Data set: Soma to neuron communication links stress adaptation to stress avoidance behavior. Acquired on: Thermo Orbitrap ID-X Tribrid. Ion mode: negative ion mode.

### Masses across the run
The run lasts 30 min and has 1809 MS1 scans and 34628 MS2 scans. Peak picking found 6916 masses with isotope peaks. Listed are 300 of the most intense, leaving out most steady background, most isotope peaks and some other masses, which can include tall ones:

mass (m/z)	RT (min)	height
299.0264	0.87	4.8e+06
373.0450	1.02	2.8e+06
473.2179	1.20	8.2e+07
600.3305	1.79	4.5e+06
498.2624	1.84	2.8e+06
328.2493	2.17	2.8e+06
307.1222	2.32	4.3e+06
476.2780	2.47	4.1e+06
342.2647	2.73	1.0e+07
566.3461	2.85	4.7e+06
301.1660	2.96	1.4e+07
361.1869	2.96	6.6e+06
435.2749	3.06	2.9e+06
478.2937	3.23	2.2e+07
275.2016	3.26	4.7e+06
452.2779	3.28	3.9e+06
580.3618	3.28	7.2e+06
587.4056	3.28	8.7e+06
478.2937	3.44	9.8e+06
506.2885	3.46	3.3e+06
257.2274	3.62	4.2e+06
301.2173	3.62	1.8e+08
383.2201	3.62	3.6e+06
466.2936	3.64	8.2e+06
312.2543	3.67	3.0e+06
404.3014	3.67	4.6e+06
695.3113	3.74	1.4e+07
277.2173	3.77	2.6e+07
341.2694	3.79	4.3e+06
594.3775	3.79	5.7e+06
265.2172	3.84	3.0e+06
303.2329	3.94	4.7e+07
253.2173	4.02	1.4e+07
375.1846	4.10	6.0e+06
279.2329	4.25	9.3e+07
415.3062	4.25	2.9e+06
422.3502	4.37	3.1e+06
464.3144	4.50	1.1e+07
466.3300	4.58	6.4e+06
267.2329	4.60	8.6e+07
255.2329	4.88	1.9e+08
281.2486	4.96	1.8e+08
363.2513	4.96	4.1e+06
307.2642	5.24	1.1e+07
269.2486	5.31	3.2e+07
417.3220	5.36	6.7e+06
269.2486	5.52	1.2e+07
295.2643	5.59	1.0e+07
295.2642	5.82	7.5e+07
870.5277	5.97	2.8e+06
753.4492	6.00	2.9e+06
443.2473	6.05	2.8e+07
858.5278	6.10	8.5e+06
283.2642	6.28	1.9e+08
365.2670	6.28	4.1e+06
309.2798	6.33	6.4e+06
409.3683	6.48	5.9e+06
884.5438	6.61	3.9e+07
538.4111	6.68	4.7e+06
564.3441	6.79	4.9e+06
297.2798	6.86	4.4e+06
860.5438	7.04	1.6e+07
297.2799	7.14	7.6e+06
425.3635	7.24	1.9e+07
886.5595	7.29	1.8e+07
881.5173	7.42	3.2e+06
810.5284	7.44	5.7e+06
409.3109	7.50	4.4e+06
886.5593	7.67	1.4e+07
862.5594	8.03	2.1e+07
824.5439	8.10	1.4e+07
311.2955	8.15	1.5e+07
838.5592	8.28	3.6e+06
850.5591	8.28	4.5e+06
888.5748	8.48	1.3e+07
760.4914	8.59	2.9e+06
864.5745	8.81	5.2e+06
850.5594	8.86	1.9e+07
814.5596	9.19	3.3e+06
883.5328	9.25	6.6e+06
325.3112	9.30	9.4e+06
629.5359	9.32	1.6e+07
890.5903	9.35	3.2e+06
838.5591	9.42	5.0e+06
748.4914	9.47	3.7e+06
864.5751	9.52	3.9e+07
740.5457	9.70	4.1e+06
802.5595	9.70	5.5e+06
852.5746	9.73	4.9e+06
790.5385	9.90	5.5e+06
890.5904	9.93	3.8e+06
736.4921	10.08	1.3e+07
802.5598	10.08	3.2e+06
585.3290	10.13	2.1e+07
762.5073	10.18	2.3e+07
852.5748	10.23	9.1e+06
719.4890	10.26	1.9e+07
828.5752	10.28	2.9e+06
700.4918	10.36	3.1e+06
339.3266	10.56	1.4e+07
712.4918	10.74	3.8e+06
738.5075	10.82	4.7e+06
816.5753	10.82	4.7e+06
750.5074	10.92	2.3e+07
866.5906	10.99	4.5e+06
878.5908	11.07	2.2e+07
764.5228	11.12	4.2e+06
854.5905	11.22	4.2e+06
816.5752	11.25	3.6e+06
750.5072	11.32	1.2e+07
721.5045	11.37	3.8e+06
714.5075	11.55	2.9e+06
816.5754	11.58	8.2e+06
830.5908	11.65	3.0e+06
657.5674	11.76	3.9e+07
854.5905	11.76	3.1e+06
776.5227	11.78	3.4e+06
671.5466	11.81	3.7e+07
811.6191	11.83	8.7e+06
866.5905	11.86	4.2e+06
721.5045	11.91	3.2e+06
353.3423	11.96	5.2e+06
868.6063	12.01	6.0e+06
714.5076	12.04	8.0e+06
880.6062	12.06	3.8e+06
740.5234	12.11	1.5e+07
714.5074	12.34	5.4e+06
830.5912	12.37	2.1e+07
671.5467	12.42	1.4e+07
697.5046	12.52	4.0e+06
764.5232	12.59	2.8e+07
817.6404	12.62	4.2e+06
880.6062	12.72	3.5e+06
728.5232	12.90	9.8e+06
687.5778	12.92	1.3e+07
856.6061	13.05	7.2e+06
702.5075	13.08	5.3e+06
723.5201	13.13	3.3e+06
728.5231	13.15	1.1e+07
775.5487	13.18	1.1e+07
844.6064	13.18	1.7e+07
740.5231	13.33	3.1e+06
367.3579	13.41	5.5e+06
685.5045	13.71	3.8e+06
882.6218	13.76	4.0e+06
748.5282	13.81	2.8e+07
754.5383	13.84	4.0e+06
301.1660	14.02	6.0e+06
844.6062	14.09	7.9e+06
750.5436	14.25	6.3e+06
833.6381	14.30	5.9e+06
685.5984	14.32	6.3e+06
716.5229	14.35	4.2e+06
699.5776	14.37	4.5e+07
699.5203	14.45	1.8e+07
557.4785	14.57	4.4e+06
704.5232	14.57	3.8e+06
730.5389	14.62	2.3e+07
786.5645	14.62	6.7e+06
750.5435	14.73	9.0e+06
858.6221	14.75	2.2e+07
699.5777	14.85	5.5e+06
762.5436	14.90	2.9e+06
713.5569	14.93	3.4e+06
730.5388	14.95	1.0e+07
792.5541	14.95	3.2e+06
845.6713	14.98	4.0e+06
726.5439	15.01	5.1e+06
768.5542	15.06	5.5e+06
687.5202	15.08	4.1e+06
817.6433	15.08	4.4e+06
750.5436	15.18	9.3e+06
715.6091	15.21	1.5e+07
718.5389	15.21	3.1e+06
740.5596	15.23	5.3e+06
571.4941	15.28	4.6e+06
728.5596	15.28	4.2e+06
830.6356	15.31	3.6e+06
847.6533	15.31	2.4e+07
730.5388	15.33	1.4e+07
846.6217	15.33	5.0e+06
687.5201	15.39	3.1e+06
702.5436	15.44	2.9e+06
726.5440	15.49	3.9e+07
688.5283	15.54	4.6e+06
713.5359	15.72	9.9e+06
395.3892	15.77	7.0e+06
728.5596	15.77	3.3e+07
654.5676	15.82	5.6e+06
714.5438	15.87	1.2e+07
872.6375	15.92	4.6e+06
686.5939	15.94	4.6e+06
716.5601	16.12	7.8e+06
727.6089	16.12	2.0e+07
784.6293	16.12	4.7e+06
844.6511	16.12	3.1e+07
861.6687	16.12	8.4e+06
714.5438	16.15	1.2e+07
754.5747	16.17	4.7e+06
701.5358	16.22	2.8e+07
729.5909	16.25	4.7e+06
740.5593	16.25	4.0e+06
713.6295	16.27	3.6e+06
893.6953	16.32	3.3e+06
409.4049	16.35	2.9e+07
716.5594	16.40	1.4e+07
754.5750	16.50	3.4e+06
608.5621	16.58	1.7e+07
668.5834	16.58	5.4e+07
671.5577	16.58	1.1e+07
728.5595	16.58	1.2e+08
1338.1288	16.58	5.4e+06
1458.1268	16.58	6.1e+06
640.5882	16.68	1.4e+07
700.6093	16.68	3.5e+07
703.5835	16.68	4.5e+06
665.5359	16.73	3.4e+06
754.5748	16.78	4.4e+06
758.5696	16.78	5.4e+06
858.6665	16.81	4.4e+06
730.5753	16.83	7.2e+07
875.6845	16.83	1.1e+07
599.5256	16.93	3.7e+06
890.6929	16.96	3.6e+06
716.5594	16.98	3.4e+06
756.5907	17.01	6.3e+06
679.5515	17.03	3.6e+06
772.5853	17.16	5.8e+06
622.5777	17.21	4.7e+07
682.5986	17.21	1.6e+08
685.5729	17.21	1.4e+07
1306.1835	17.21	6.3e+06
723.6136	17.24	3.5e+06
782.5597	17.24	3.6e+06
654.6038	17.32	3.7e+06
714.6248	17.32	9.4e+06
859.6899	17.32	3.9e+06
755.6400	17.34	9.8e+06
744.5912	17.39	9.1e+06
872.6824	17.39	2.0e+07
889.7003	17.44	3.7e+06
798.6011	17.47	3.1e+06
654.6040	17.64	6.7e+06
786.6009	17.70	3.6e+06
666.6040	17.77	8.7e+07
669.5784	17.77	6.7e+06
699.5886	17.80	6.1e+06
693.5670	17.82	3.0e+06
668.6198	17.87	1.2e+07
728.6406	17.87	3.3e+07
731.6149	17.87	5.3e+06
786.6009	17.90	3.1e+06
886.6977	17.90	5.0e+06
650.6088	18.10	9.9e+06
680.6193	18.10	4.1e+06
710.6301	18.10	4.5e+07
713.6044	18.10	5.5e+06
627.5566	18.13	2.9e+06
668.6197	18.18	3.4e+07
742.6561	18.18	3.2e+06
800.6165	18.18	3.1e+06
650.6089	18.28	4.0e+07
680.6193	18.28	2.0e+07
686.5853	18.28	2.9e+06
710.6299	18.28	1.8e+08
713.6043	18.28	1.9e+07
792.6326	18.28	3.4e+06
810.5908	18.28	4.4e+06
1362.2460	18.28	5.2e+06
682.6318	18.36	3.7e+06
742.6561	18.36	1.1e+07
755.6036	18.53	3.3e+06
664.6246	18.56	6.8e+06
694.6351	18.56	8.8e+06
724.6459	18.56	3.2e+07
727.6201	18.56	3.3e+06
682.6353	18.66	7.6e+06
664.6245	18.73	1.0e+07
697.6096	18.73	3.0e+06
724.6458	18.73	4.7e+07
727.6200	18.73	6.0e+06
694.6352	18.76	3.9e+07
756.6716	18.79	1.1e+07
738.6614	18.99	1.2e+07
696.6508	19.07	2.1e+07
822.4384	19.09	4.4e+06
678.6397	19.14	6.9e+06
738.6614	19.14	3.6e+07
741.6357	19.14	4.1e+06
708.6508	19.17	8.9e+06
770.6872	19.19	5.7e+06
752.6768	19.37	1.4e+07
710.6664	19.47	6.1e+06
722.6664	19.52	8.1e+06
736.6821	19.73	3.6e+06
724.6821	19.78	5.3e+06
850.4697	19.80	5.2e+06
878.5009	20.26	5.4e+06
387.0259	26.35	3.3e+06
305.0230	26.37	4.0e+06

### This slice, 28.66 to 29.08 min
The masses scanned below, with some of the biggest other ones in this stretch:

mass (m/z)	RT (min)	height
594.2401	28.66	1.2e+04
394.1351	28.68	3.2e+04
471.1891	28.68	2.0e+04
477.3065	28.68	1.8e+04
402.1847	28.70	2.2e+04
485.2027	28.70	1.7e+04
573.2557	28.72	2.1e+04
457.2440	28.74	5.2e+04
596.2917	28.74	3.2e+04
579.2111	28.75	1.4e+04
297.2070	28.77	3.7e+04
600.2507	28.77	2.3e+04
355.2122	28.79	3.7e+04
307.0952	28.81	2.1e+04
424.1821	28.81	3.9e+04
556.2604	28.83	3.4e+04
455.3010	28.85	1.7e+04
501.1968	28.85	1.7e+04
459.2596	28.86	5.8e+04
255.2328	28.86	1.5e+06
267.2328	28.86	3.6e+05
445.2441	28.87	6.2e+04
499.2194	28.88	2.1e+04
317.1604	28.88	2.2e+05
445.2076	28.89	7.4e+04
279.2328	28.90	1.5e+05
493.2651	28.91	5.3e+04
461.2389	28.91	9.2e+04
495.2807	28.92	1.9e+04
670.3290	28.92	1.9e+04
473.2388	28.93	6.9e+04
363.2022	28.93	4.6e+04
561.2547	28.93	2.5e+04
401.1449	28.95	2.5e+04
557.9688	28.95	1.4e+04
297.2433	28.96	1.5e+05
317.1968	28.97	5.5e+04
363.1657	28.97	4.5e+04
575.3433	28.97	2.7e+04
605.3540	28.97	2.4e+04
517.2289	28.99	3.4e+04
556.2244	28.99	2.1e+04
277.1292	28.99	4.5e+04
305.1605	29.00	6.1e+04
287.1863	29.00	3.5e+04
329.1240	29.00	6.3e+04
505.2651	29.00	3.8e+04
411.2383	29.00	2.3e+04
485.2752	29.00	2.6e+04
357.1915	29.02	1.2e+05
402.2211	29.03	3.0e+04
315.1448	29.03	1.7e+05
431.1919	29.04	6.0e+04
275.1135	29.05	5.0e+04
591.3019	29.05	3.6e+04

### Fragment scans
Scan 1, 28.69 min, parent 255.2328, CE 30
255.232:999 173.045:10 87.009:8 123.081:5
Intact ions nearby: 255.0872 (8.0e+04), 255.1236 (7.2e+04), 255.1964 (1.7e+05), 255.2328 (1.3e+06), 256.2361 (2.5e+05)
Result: Ion formula probably C16H31O2-. This scan alone may not settle the call.

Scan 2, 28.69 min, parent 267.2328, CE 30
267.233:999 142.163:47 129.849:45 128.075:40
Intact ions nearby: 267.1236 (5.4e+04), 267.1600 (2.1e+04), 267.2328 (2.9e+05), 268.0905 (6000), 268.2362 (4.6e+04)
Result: Ion formula C17H31O2-; adduct and structure open. This scan alone may not settle the call.

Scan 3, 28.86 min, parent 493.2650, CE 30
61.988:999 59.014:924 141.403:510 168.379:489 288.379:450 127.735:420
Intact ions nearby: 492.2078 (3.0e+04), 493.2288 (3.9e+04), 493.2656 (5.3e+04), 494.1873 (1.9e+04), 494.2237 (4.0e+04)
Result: Ion formula probably C23H41O11-. Another ion of the same compound would help confirm this. Much of the strong signal is not assigned to this ion. The spectrum may be mixed.

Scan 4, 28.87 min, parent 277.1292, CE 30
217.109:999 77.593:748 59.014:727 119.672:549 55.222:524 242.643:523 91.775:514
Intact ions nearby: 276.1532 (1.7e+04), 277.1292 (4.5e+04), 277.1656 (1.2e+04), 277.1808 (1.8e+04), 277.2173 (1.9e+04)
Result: Ion formula probably C12H21O7-. This scan alone may not settle the call. Much of the strong signal is not assigned to this ion. The spectrum may be mixed.

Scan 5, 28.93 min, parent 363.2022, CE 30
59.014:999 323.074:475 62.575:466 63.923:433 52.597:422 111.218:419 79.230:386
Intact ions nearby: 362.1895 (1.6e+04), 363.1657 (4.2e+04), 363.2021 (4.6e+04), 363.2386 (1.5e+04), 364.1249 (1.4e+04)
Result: Ion formula probably C17H31O8-. Much of the strong signal is not assigned to this ion. The spectrum may be mixed.

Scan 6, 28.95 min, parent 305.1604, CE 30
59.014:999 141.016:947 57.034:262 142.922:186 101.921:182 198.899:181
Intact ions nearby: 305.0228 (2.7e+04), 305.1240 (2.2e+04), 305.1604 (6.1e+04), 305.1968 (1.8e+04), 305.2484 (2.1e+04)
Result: Ion formula probably C14H25O7-. Another ion of the same compound would help confirm this. The spectrum may be mixed.

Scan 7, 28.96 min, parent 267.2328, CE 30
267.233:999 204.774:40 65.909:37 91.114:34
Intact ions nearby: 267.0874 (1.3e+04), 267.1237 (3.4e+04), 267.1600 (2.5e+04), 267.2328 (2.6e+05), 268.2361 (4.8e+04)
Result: Ion formula C17H31O2-; adduct and structure open. This scan alone may not settle the call.

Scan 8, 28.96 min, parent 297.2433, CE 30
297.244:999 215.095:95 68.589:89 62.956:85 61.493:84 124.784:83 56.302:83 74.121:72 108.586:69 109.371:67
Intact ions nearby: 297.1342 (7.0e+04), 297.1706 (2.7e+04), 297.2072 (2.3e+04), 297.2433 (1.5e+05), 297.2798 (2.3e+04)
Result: Ion formula C18H33O3-; adduct and structure open. This scan alone may not settle the call. The spectrum may be mixed.

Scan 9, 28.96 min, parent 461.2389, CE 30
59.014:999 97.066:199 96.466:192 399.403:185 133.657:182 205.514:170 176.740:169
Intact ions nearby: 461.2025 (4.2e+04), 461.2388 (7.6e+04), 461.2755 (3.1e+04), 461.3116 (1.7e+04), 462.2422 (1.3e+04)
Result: Ion formula probably C22H37O10-. The spectrum may be mixed.
Assigned peaks:
m/z 59.014 C2H3O2-
m/z 97.066 C6H9O-

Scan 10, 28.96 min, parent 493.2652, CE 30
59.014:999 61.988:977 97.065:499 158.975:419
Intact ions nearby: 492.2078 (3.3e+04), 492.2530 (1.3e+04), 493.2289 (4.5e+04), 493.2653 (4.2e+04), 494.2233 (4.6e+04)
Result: Ion formula probably C23H41O11-. Another ion of the same compound would help confirm this. The spectrum may be mixed.
Assigned peaks:
m/z 59.014 C2H3O2-
m/z 97.065 C6H9O-

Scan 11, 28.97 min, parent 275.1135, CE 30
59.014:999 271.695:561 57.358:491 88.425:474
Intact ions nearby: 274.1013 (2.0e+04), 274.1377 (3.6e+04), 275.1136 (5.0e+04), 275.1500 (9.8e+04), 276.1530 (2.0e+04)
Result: Ion formula C12H19O7-; adduct and structure open. This scan alone may not settle the call. The spectrum may be mixed.

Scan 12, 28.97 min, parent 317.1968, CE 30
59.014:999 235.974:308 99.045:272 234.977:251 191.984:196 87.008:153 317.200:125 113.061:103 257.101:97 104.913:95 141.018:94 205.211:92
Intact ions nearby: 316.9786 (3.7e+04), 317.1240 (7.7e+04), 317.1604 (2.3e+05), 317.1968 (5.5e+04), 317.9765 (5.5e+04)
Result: Ion formula probably C16H29O6-. The spectrum may be mixed.
Assigned peaks:
m/z 59.014 C2H3O2-
m/z 87.008 C3H3O3-
m/z 99.045 C5H7O2-
m/z 113.061 C6H9O2-
m/z 317.200 C16H29O6- precursor

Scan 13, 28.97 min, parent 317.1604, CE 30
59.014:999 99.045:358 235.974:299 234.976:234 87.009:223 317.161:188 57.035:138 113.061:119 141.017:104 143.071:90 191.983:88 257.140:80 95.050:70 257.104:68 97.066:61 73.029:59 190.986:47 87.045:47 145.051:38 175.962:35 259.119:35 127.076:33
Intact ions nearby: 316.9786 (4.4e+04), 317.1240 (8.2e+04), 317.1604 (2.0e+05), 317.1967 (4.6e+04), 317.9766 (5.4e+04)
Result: Ion formula probably C15H25O7-.
Assigned peaks:
m/z 57.035 C3H5O-
m/z 59.014 C2H3O2-
m/z 73.029 C3H5O2-
m/z 87.009 C3H3O3-
m/z 87.045 C4H7O2-
m/z 95.050 C6H7O-
m/z 97.066 C6H9O-
m/z 99.045 C5H7O2-
m/z 113.061 C6H9O2-
m/z 143.071 C7H11O3-
m/z 257.104 C12H17O6-
m/z 257.140 C13H21O5-
m/z 317.161 C15H25O7- precursor

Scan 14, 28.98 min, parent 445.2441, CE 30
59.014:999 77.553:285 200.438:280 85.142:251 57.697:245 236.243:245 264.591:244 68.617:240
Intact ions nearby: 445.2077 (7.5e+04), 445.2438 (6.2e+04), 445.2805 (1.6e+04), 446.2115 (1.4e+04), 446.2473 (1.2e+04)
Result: Ion formula probably C22H37O9-. This scan alone may not settle the call. Much of the strong signal is not assigned to this ion. The spectrum may be mixed.

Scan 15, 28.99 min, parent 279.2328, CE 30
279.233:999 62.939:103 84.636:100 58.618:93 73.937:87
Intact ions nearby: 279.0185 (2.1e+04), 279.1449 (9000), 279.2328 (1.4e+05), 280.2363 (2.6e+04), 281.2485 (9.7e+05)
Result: Ion formula C18H31O2-; adduct and structure open. This scan alone may not settle the call.

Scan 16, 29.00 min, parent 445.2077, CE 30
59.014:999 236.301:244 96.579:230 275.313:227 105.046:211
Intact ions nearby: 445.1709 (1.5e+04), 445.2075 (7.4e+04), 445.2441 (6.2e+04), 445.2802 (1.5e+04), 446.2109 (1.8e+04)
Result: Ion formula probably C21H33O10-. This scan alone may not settle the call. The spectrum may be mixed.
Assigned peaks:
m/z 59.014 C2H3O2-

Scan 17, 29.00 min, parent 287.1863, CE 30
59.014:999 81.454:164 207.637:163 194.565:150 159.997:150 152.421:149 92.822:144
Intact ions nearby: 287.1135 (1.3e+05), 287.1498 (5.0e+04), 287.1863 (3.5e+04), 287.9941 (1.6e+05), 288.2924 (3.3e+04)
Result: Ion formula C15H27O5-; adduct and structure open. The spectrum may be mixed.
Assigned peaks:
m/z 59.014 C2H3O2-

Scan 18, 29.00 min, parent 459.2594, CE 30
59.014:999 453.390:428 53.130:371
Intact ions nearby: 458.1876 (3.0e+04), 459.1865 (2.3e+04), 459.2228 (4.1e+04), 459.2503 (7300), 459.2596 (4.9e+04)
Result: Ion formula probably C23H39O9-. This scan alone may not settle the call. The spectrum may be mixed.
Assigned peaks:
m/z 59.014 C2H3O2-

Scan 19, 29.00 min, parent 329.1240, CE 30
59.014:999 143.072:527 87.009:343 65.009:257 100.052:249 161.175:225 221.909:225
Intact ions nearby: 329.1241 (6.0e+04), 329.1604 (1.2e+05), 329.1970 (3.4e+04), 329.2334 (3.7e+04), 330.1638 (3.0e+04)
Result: Ion formula probably C15H21O8-. This scan alone may not settle the call. The spectrum may be mixed.
Assigned peaks:
m/z 59.014 C2H3O2-
m/z 87.009 C3H3O3-
m/z 143.072 C7H11O3-

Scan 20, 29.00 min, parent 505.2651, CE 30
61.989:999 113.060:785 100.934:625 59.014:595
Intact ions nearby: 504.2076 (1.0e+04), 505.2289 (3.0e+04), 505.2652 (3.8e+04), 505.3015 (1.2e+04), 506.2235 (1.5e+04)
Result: Ion formula probably C24H41O11-. Another ion of the same compound would help confirm this. Much of the strong signal is not assigned to this ion. The spectrum may be mixed.

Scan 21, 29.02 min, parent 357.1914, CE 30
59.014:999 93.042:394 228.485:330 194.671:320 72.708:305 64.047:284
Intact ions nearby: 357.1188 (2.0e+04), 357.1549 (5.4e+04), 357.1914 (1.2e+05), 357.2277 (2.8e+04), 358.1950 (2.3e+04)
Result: Ion formula C18H29O7-; adduct and structure open. Much of the strong signal is not assigned to this ion. The spectrum may be mixed.

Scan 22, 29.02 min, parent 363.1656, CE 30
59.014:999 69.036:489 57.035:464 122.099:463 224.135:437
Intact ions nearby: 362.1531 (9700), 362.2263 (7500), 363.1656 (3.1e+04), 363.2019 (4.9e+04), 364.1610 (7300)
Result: Ion formula probably C16H27O9-. The spectrum may be mixed.
Assigned peaks:
m/z 57.035 C3H5O-
m/z 59.014 C2H3O2-

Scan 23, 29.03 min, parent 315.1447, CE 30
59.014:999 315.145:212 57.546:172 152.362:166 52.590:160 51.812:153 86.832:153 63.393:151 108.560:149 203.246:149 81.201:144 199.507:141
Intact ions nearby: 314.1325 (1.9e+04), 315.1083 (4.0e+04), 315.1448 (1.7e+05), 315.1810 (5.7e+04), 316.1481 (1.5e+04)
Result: Ion formula C15H23O7-; adduct and structure open. This scan alone may not settle the call. Much of the strong signal is not assigned to this ion.

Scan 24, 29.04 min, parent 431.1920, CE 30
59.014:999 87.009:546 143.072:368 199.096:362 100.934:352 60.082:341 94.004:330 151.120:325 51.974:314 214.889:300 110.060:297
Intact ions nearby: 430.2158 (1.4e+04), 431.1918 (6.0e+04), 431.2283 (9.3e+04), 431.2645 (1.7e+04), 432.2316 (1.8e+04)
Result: Ion formula probably C20H31O10-. The spectrum may be mixed.

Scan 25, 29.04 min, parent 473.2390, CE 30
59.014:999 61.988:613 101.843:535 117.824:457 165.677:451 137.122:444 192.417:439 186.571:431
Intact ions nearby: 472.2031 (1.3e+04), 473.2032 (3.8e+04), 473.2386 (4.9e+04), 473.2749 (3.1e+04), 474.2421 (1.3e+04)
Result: Ion formula probably C23H37O10-. This scan alone may not settle the call. Much of the strong signal is not assigned to this ion. The spectrum may be mixed.

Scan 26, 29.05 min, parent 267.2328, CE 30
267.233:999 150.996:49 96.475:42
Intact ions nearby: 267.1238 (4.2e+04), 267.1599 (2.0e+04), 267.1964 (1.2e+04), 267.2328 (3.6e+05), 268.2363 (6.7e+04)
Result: Ion formula C17H31O2-; adduct and structure open. This scan alone may not settle the call.

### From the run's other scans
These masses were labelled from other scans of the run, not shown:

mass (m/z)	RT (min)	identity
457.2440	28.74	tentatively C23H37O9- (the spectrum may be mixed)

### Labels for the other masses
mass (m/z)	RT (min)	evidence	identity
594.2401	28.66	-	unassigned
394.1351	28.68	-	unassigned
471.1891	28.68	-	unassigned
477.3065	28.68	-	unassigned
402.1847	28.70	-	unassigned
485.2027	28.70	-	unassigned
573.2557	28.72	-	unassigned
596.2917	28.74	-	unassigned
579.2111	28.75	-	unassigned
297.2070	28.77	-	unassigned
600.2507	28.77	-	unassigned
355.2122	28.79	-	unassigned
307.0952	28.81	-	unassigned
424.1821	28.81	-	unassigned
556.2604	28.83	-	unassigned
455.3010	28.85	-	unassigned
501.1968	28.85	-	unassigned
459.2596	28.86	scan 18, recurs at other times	tentatively C23H39O9- (the spectrum may be mixed) (perhaps background, or a peak's tail)
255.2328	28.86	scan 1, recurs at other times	tentatively C16H31O2- (perhaps background, or a peak's tail)
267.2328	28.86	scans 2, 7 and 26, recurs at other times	probably C17H31O2- (perhaps background, or a peak's tail)
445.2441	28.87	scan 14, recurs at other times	tentatively C22H37O9- (the spectrum may be mixed) (perhaps background, or a peak's tail)
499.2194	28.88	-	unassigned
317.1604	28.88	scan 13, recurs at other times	tentatively C15H25O7- (perhaps background, or a peak's tail)
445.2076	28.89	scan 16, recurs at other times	tentatively C21H33O10- (the spectrum may be mixed) (perhaps background, or a peak's tail)
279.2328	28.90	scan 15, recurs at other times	probably C18H31O2- (perhaps background, or a peak's tail)
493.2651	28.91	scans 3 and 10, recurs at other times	tentatively C23H41O11- (the spectrum may be mixed) (perhaps background, or a peak's tail)
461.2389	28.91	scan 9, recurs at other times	tentatively C22H37O10- (the spectrum may be mixed) (perhaps background, or a peak's tail)
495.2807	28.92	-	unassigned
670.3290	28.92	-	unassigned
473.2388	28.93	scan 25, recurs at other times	tentatively C23H37O10- (the spectrum may be mixed) (perhaps background, or a peak's tail)
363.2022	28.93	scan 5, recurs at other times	tentatively C17H31O8- (the spectrum may be mixed) (perhaps background, or a peak's tail)
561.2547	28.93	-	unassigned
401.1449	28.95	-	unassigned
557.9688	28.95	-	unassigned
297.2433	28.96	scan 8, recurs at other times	probably C18H33O3- (the spectrum may be mixed) (perhaps background, or a peak's tail)
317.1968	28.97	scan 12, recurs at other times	tentatively C16H29O6- (the spectrum may be mixed) (perhaps background, or a peak's tail)
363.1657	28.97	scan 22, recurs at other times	tentatively C16H27O9- (the spectrum may be mixed) (perhaps background, or a peak's tail)
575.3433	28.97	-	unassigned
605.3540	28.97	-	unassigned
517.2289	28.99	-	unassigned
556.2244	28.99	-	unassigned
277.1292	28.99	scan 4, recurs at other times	tentatively C12H21O7- (the spectrum may be mixed) (perhaps background, or a peak's tail)
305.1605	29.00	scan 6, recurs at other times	tentatively C14H25O7- (the spectrum may be mixed) (perhaps background, or a peak's tail)
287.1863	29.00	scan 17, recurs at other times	C15H27O5- (the spectrum may be mixed) (perhaps background, or a peak's tail)
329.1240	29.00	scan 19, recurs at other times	tentatively C15H21O8- (the spectrum may be mixed) (perhaps background, or a peak's tail)
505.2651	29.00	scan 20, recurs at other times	tentatively C24H41O11- (the spectrum may be mixed) (perhaps background, or a peak's tail)
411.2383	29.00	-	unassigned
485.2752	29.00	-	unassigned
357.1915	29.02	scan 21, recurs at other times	probably C18H29O7- (the spectrum may be mixed) (perhaps background, or a peak's tail)
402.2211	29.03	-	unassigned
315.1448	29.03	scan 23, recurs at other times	probably C15H23O7- (the spectrum may be mixed) (perhaps background, or a peak's tail)
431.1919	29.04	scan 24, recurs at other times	tentatively C20H31O10- (the spectrum may be mixed) (perhaps background, or a peak's tail)
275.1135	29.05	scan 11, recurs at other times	probably C12H19O7- (the spectrum may be mixed) (perhaps background, or a peak's tail)
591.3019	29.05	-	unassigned